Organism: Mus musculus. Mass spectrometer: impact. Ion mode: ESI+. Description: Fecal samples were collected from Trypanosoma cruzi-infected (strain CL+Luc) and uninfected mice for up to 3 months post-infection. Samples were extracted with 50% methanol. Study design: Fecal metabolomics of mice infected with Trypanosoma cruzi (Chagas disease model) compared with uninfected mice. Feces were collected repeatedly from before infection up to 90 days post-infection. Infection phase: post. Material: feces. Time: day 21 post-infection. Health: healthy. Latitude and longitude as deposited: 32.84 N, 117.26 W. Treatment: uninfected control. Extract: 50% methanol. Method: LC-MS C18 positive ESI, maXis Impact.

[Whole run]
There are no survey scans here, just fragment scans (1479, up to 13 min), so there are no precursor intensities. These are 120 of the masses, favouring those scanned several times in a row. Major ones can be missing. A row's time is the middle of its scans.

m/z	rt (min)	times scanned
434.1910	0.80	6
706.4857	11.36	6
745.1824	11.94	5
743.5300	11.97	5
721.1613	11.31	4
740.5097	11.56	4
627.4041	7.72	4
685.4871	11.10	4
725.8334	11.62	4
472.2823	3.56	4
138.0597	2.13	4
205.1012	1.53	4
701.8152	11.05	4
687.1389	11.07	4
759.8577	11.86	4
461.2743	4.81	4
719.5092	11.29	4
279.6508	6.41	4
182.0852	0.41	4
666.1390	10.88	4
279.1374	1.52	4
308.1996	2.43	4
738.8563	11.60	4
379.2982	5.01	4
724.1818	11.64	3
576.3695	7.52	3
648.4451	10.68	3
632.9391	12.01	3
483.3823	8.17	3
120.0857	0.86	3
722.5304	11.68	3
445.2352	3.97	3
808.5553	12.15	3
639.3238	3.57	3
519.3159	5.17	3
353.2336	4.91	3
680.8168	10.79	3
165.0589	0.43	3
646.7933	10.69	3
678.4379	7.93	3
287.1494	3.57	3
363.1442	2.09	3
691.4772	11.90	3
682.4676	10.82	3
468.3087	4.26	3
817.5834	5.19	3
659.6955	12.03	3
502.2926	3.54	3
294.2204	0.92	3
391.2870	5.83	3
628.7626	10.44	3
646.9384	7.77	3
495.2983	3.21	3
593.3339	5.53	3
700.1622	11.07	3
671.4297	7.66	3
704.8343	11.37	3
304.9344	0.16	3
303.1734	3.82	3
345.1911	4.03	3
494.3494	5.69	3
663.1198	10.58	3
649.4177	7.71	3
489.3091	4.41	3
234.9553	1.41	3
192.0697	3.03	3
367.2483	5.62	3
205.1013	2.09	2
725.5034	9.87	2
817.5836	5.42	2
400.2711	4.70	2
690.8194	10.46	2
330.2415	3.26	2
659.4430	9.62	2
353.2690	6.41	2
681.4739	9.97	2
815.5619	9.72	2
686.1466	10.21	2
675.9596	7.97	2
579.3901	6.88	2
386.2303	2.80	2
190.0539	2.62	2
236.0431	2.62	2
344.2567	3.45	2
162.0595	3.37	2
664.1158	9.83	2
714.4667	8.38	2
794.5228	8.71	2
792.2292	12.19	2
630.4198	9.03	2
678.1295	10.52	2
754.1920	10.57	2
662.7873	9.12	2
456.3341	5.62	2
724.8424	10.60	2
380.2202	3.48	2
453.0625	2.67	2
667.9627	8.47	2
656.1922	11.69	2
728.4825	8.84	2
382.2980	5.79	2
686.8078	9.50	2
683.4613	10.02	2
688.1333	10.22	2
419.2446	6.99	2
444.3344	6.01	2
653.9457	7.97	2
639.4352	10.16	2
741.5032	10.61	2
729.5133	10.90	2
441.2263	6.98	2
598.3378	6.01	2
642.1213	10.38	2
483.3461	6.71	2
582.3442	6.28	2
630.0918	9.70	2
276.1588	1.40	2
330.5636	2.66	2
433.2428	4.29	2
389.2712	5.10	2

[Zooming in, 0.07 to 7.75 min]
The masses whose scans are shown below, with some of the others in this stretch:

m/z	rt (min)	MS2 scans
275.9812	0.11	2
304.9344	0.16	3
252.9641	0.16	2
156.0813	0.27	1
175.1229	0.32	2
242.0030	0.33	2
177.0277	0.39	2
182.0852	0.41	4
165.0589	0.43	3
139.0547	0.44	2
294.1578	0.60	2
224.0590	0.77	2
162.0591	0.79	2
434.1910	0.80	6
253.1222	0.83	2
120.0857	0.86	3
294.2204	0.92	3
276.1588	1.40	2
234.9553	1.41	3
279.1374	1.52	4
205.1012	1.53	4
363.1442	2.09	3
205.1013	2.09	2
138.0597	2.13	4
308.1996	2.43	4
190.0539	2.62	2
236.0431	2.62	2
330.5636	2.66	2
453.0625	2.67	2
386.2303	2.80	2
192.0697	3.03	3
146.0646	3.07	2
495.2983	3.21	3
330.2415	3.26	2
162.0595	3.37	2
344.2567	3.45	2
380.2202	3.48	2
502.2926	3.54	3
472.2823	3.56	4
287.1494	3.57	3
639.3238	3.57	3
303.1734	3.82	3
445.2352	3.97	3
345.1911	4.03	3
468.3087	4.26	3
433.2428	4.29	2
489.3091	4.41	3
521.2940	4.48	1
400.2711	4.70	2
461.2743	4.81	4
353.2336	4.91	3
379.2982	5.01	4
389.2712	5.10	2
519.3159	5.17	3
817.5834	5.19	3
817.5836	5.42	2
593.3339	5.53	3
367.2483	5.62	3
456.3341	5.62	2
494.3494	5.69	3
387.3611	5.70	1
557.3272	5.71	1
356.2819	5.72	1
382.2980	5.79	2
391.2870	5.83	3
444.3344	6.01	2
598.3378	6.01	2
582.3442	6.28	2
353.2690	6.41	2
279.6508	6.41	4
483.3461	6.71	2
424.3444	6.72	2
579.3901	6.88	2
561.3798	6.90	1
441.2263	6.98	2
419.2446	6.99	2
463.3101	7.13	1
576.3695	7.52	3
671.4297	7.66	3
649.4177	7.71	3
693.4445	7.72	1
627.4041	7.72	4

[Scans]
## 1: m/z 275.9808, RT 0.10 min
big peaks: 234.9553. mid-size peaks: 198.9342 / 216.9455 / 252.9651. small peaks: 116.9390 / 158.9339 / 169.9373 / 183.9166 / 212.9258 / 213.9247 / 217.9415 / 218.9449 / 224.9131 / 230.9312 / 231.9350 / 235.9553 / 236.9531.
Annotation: Reads as inorganic or metal-containing ion.

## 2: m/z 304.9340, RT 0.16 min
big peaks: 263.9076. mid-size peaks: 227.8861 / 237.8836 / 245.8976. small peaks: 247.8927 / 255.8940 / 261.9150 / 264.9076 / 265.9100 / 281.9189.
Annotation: Reads as inorganic or metal-containing ion.

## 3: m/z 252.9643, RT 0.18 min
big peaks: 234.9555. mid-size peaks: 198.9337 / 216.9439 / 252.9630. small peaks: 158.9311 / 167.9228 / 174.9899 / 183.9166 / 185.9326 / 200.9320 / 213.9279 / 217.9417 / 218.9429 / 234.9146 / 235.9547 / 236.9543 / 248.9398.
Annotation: Reads as inorganic or metal-containing ion.

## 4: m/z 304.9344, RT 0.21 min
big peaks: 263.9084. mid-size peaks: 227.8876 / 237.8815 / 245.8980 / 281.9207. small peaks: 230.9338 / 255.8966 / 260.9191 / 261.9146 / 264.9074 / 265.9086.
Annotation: Reads as inorganic or metal-containing ion.

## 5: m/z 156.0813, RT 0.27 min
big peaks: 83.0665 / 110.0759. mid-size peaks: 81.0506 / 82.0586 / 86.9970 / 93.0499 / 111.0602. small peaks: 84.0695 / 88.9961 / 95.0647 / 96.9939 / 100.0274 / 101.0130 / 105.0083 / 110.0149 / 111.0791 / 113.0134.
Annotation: Precursor loses CH3NO to 111.0602, CH2O2 to 110.0759.

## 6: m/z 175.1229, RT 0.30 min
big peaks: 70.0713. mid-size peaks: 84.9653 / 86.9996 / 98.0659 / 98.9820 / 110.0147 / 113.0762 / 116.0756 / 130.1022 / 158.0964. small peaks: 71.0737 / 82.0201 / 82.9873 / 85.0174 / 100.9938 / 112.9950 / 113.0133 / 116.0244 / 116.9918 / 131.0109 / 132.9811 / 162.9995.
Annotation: Precursor loses NH3 to 158.0964, CH3NO to 130.1022.

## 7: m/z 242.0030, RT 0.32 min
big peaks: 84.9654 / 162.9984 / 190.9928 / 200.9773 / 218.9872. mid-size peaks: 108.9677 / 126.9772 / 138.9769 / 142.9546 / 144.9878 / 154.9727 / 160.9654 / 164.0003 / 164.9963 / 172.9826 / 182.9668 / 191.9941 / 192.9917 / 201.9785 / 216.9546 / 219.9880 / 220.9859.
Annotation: Reads as inorganic or metal-containing ion.

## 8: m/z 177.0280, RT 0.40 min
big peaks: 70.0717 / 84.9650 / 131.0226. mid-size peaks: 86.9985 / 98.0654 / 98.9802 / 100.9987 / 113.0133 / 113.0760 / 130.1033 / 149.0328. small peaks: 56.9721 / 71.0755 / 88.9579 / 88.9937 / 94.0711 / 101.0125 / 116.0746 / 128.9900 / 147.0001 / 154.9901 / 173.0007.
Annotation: Precursor loses CO to 149.0328, CH2O2 to 131.0226, C6H6 to 98.9802.

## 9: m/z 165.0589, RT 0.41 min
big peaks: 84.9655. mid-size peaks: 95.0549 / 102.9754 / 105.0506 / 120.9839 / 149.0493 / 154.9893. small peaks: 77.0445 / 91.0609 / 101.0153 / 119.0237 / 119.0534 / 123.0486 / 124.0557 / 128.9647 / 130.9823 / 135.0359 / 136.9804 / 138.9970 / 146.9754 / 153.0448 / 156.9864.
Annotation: Reads as inorganic or metal-containing ion. A better scan would help confirm this.

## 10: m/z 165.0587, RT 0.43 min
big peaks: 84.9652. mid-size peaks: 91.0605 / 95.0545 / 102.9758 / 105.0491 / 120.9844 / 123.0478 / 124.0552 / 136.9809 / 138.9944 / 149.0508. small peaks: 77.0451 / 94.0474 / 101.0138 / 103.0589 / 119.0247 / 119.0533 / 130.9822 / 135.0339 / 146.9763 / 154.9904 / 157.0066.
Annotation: Reads as inorganic or metal-containing ion. A better scan would help confirm this.

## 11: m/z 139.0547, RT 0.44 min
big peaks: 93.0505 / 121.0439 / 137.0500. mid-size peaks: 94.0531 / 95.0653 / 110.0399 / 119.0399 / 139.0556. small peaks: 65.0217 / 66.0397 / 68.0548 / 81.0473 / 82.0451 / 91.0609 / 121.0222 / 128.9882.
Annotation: Precursor loses H2O to 121.0439, CO2 to 95.0653.

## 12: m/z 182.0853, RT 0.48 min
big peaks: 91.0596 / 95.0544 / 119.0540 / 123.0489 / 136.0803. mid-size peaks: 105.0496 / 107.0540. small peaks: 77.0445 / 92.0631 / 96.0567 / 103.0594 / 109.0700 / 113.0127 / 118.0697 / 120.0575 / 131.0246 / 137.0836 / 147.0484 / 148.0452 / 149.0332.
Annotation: Formula candidates: C6H16NO3S+, score 0.89. If right, neutral C6H15NO3S, [M+H]+. Assuming C6H16NO3S+: fragment formulas: 147.0484 C6H11O2S+, 136.0803 C5H14NOS+, 123.0489 C4H11O2S+, 119.0540 C5H11OS+, 118.0697 C5H12NS+, 107.0540 C4H11OS+, 91.0596 C4H11S+. Precursor loses CH2O2 to 136.0803, C2H5NO2 to 107.0540.

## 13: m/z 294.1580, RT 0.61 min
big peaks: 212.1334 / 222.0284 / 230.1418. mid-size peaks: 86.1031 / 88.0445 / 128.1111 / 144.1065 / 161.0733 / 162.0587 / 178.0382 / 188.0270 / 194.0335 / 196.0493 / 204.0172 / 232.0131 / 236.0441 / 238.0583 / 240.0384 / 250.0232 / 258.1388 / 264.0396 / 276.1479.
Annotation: The ion is C12H24NO7+. A better scan would help confirm this. Much of the strong signal is not assigned to this ion.

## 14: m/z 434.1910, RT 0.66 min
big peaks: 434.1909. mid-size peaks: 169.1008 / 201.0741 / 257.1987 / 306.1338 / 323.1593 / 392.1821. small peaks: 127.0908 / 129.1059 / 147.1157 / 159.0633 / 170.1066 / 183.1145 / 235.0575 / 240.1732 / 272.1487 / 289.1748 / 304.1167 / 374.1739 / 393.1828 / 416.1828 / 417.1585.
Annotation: Likely formula C17H31N5O4S2 ([M+H]+, ion C17H32N5O4S2+). A better scan would help confirm this.
Annotated peaks: 434.1909 precursor; 416.1828 C17H30N5O3S2+; 392.1821 C15H30N5O3S2+; 323.1593 C12H27N4O2S2+; 306.1338 C12H24N3O2S2+; 304.1167 C12H22N3O2S2+; 257.1987 C12H25N4O2+; 240.1732 C12H22N3O2+; 201.0741 C13H13S+; 183.1145 C9H15N2O2+; 169.1008 C13H13+

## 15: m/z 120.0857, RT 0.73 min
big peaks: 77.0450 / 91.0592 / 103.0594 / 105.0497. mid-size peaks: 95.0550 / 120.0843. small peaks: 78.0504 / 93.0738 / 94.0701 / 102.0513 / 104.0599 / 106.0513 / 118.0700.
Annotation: Tentative composition C5H14NS+. This spectrum alone may not be enough to confirm it. Much of the strong signal is not assigned to this ion.

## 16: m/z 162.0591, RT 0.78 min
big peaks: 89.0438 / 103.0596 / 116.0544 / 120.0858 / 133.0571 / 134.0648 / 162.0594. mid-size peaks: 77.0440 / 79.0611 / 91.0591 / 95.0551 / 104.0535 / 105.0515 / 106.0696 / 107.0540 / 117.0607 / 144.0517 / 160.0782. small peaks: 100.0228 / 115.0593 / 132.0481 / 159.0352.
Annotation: Likely formula C6H11NO2S ([M+H]+, ion C6H12NO2S+). A better scan would help confirm this.
Annotated peaks: 162.0594 precursor; 134.0648 C5H12NOS+; 132.0481 C5H10NOS+; 116.0544 C5H10NS+; 107.0540 C4H11OS+; 106.0696 C4H12NS+; 104.0535 C4H10NS+; 103.0596 C5H11S+; 100.0228 C4H6NS+; 91.0591 C4H11S+; 89.0438 C4H9S+

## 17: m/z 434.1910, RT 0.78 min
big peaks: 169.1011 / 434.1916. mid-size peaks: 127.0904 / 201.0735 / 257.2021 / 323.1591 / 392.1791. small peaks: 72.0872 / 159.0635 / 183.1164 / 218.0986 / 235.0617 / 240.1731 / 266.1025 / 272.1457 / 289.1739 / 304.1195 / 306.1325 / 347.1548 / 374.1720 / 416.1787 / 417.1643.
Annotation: Likely formula C17H31N5O4S2 ([M+H]+, ion C17H32N5O4S2+). A better scan would help confirm this.
Annotated peaks: 434.1916 precursor; 417.1643 C17H29N4O4S2+; 416.1787 C17H30N5O3S2+; 392.1791 C15H30N5O3S2+; 374.1720 C15H28N5O2S2+; 347.1548 C17H23N4O2S+; 323.1591 C12H27N4O2S2+; 306.1325 C12H24N3O2S2+; 240.1731 C12H22N3O2+; 201.0735 C13H13S+; 183.1164 C14H15+; 169.1011 C13H13+

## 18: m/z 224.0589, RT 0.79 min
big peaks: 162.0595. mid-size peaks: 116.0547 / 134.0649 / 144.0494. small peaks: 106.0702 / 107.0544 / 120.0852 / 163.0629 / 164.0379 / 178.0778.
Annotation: Tentative composition C7H14NO5S+. This ion alone may not settle the call.
Annotated peaks: 164.0379 C5H10NO3S+; 162.0595 C6H12NO2S+; 144.0494 C6H10NOS+; 134.0649 C5H12NOS+; 116.0547 C5H10NS+

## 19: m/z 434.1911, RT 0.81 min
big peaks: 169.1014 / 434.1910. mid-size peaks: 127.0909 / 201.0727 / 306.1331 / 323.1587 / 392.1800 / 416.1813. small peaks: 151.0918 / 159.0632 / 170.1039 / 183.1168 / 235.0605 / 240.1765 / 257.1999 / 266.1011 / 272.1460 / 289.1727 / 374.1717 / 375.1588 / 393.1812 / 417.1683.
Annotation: Likely formula C17H31N5O4S2 ([M+H]+, ion C17H32N5O4S2+). A better scan would help confirm this.
Annotated peaks: 434.1910 precursor; 417.1683 C17H29N4O4S2+; 416.1813 C17H30N5O3S2+; 392.1800 C15H30N5O3S2+; 374.1717 C15H28N5O2S2+; 323.1587 C12H27N4O2S2+; 306.1331 C12H24N3O2S2+; 289.1727 C12H25N4O2S+; 266.1011 C9H20N3O2S2+; 257.1999 C12H25N4O2+; 183.1168 C14H15+; 169.1014 C13H13+; 151.0918 C5H15N2OS+

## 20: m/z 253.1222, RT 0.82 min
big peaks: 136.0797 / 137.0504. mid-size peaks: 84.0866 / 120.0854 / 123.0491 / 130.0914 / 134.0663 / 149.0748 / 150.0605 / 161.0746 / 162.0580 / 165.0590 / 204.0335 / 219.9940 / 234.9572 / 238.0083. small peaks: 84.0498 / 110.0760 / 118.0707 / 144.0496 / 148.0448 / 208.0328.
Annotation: Formula candidates: C9H21N2O4S+, score 0.17. Precursor loses C3H9NO2 to 162.0580.

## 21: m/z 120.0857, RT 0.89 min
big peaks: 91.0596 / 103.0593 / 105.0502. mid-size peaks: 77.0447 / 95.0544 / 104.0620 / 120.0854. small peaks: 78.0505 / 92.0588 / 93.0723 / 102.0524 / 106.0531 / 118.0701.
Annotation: Tentative composition C5H14NS+. This spectrum alone may not be enough to confirm it.
Annotated peaks: 120.0854 precursor; 103.0593 C5H11S+; 91.0596 C4H11S+

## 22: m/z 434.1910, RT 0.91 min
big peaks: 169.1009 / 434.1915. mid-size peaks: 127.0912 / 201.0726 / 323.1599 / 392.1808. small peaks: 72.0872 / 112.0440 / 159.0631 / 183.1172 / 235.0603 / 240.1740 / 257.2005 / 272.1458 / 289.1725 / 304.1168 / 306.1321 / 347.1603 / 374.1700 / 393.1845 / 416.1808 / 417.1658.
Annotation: Likely formula C17H31N5O4S2 ([M+H]+, ion C17H32N5O4S2+).
Annotated peaks: 434.1915 precursor; 417.1658 C17H29N4O4S2+; 416.1808 C17H30N5O3S2+; 392.1808 C15H30N5O3S2+; 374.1700 C15H28N5O2S2+; 347.1603 C14H27N4O2S2+; 323.1599 C12H27N4O2S2+; 306.1321 C12H24N3O2S2+; 304.1168 C12H22N3O2S2+; 289.1725 C12H25N4O2S+; 183.1172 C14H15+; 169.1009 C13H13+

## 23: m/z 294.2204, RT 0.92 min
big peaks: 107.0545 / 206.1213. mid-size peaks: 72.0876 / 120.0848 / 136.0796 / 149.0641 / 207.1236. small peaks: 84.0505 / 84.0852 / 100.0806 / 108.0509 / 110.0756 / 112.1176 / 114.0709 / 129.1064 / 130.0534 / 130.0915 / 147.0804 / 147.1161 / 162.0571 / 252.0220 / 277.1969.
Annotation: Tentative composition C16H28N3O2+. A better scan would help confirm this. Much of the strong signal is not assigned to this ion.

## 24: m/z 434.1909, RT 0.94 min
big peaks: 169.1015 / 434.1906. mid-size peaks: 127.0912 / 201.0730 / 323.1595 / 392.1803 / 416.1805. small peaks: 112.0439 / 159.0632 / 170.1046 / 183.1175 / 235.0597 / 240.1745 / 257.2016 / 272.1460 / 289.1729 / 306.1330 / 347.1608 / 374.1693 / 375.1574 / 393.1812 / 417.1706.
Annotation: Likely formula C17H31N5O4S2 ([M+H]+, ion C17H32N5O4S2+). A better scan would help confirm this.
Annotated peaks: 434.1906 precursor; 416.1805 C17H30N5O3S2+; 392.1803 C15H30N5O3S2+; 375.1574 C15H27N4O3S2+; 374.1693 C15H28N5O2S2+; 347.1608 C14H27N4O2S2+; 323.1595 C12H27N4O2S2+; 306.1330 C12H24N3O2S2+; 289.1729 C12H25N4O2S+; 201.0730 C13H13S+; 183.1175 C14H15+; 169.1015 C13H13+

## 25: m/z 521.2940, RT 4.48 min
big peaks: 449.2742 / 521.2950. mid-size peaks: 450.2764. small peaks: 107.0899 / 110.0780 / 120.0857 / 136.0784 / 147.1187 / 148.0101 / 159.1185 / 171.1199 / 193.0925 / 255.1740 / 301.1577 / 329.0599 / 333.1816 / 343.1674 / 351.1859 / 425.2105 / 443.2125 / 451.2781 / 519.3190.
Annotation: Low-mass fragments fit 159.1185 C12H15+, 147.1187 C11H15+.

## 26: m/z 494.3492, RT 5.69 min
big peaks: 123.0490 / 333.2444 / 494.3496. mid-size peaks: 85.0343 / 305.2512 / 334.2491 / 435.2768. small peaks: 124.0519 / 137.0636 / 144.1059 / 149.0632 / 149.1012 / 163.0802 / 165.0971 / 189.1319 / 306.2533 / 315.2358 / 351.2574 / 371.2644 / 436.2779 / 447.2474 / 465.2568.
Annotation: Tentative composition C28H48NO6+. A better scan would help confirm this.

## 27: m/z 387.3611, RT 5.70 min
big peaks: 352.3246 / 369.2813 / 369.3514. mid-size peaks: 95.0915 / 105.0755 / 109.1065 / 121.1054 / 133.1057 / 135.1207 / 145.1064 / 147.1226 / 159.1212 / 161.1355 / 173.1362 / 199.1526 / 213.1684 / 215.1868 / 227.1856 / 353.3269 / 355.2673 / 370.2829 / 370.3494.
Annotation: Tentative composition C22H47N2O3+. A better scan would help confirm this. Much of the strong signal is not assigned to this ion.

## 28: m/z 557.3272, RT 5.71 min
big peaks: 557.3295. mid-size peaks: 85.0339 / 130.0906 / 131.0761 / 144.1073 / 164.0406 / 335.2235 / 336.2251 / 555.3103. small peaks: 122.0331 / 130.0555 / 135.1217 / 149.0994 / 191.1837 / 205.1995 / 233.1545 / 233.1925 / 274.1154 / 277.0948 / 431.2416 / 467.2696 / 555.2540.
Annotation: Unknown.

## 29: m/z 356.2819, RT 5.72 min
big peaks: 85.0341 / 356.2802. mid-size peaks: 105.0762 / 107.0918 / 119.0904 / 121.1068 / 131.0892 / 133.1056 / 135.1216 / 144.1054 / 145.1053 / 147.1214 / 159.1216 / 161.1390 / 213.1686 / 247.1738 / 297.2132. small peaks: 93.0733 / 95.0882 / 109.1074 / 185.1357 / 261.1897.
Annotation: Tentative composition C20H38NO4+. A better scan would help confirm this. Much of the strong signal is not assigned to this ion.

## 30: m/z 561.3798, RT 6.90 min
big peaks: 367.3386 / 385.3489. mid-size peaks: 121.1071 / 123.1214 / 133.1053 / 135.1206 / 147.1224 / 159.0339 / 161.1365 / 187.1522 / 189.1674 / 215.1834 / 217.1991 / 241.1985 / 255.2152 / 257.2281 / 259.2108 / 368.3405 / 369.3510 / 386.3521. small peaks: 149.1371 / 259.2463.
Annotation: The ion is C33H53O7+. This ion alone may not settle the call.

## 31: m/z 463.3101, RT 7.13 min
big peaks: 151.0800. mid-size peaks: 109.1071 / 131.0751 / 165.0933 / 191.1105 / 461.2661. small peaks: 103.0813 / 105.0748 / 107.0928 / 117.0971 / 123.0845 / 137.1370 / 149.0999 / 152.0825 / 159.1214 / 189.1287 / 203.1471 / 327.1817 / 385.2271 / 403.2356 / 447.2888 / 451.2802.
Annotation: Tentative composition C27H43O6+. This spectrum alone may not be enough to confirm it. Much of the strong signal is not assigned to this ion.

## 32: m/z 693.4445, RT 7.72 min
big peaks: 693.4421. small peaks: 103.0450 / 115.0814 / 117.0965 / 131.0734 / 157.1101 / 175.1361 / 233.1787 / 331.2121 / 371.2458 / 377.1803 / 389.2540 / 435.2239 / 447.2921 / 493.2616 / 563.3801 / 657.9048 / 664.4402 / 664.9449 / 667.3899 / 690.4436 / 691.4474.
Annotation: No confident match or formula.

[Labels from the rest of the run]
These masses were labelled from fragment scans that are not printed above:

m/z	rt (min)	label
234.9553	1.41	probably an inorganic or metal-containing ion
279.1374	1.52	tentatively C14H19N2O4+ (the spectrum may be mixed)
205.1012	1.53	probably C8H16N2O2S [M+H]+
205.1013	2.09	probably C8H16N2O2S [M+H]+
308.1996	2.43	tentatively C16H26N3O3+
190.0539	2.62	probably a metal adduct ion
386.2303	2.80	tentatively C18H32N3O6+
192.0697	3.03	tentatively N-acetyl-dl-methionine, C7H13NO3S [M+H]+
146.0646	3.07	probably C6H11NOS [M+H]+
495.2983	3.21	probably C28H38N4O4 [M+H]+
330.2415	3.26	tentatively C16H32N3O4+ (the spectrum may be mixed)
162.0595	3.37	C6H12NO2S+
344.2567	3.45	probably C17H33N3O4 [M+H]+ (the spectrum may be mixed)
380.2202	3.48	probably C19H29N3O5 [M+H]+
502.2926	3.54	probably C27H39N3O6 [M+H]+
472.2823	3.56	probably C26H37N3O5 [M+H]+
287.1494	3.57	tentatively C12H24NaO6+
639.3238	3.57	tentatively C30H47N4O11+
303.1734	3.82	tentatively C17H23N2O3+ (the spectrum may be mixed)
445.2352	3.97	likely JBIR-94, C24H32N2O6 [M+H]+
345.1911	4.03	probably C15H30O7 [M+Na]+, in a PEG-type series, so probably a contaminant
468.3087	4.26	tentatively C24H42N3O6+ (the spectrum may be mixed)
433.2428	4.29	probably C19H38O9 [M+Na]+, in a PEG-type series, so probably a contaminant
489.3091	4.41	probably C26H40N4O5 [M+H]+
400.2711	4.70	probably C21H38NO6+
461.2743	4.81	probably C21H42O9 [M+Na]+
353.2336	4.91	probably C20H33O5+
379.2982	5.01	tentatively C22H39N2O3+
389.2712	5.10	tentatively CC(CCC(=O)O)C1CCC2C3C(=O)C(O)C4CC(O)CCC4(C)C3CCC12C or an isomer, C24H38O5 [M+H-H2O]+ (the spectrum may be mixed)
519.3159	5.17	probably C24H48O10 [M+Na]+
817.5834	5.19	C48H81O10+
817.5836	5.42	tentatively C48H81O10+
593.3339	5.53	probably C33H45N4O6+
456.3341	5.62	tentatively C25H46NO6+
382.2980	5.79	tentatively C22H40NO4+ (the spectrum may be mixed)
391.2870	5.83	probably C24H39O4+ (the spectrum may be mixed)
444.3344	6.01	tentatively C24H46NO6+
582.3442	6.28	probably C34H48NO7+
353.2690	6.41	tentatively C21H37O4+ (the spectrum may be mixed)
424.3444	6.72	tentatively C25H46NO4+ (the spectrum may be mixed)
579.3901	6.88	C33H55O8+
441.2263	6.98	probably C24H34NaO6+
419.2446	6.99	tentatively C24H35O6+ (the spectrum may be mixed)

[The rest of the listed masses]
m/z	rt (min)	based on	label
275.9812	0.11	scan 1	probably an inorganic or metal-containing ion
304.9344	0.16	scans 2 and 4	probably an inorganic or metal-containing ion
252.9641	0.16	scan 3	probably an inorganic or metal-containing ion
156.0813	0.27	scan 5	no label
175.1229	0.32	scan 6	no label
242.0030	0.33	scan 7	probably an inorganic or metal-containing ion
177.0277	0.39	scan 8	no label
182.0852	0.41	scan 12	no label
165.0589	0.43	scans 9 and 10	probably an inorganic or metal-containing ion
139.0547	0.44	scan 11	no label
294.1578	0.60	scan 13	probably C12H24NO7+ (the spectrum may be mixed)
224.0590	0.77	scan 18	tentatively C7H14NO5S+
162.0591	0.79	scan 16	probably C6H11NO2S [M+H]+
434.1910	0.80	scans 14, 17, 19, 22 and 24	probably C17H31N5O4S2 [M+H]+
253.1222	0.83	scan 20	no label
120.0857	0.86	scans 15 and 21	tentatively C5H14NS+ (the spectrum may be mixed)
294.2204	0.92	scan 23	tentatively C16H28N3O2+ (the spectrum may be mixed)
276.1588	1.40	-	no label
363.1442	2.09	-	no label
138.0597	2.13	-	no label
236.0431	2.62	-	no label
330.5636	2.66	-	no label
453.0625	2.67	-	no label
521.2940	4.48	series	probably an ethoxylated polymer, one of a series 44.026 Da apart in neutral mass
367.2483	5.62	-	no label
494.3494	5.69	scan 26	tentatively C28H48NO6+
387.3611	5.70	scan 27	tentatively C22H47N2O3+ (the spectrum may be mixed)
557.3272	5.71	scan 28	no label
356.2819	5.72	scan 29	tentatively C20H38NO4+ (the spectrum may be mixed)
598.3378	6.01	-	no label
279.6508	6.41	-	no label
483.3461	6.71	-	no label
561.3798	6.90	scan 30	probably C33H53O7+
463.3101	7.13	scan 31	tentatively C27H43O6+ (the spectrum may be mixed)
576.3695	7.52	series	probably an ethoxylated polymer, one of a series 44.026 Da apart in neutral mass
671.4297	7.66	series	probably an ethoxylated polymer, one of a series 44.026 Da apart in neutral mass
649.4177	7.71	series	probably an ethoxylated polymer, one of a series 44.026 Da apart in neutral mass
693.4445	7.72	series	probably an ethoxylated polymer, one of a series 44.026 Da apart in neutral mass
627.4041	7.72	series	probably an ethoxylated polymer, one of a series 44.026 Da apart in neutral mass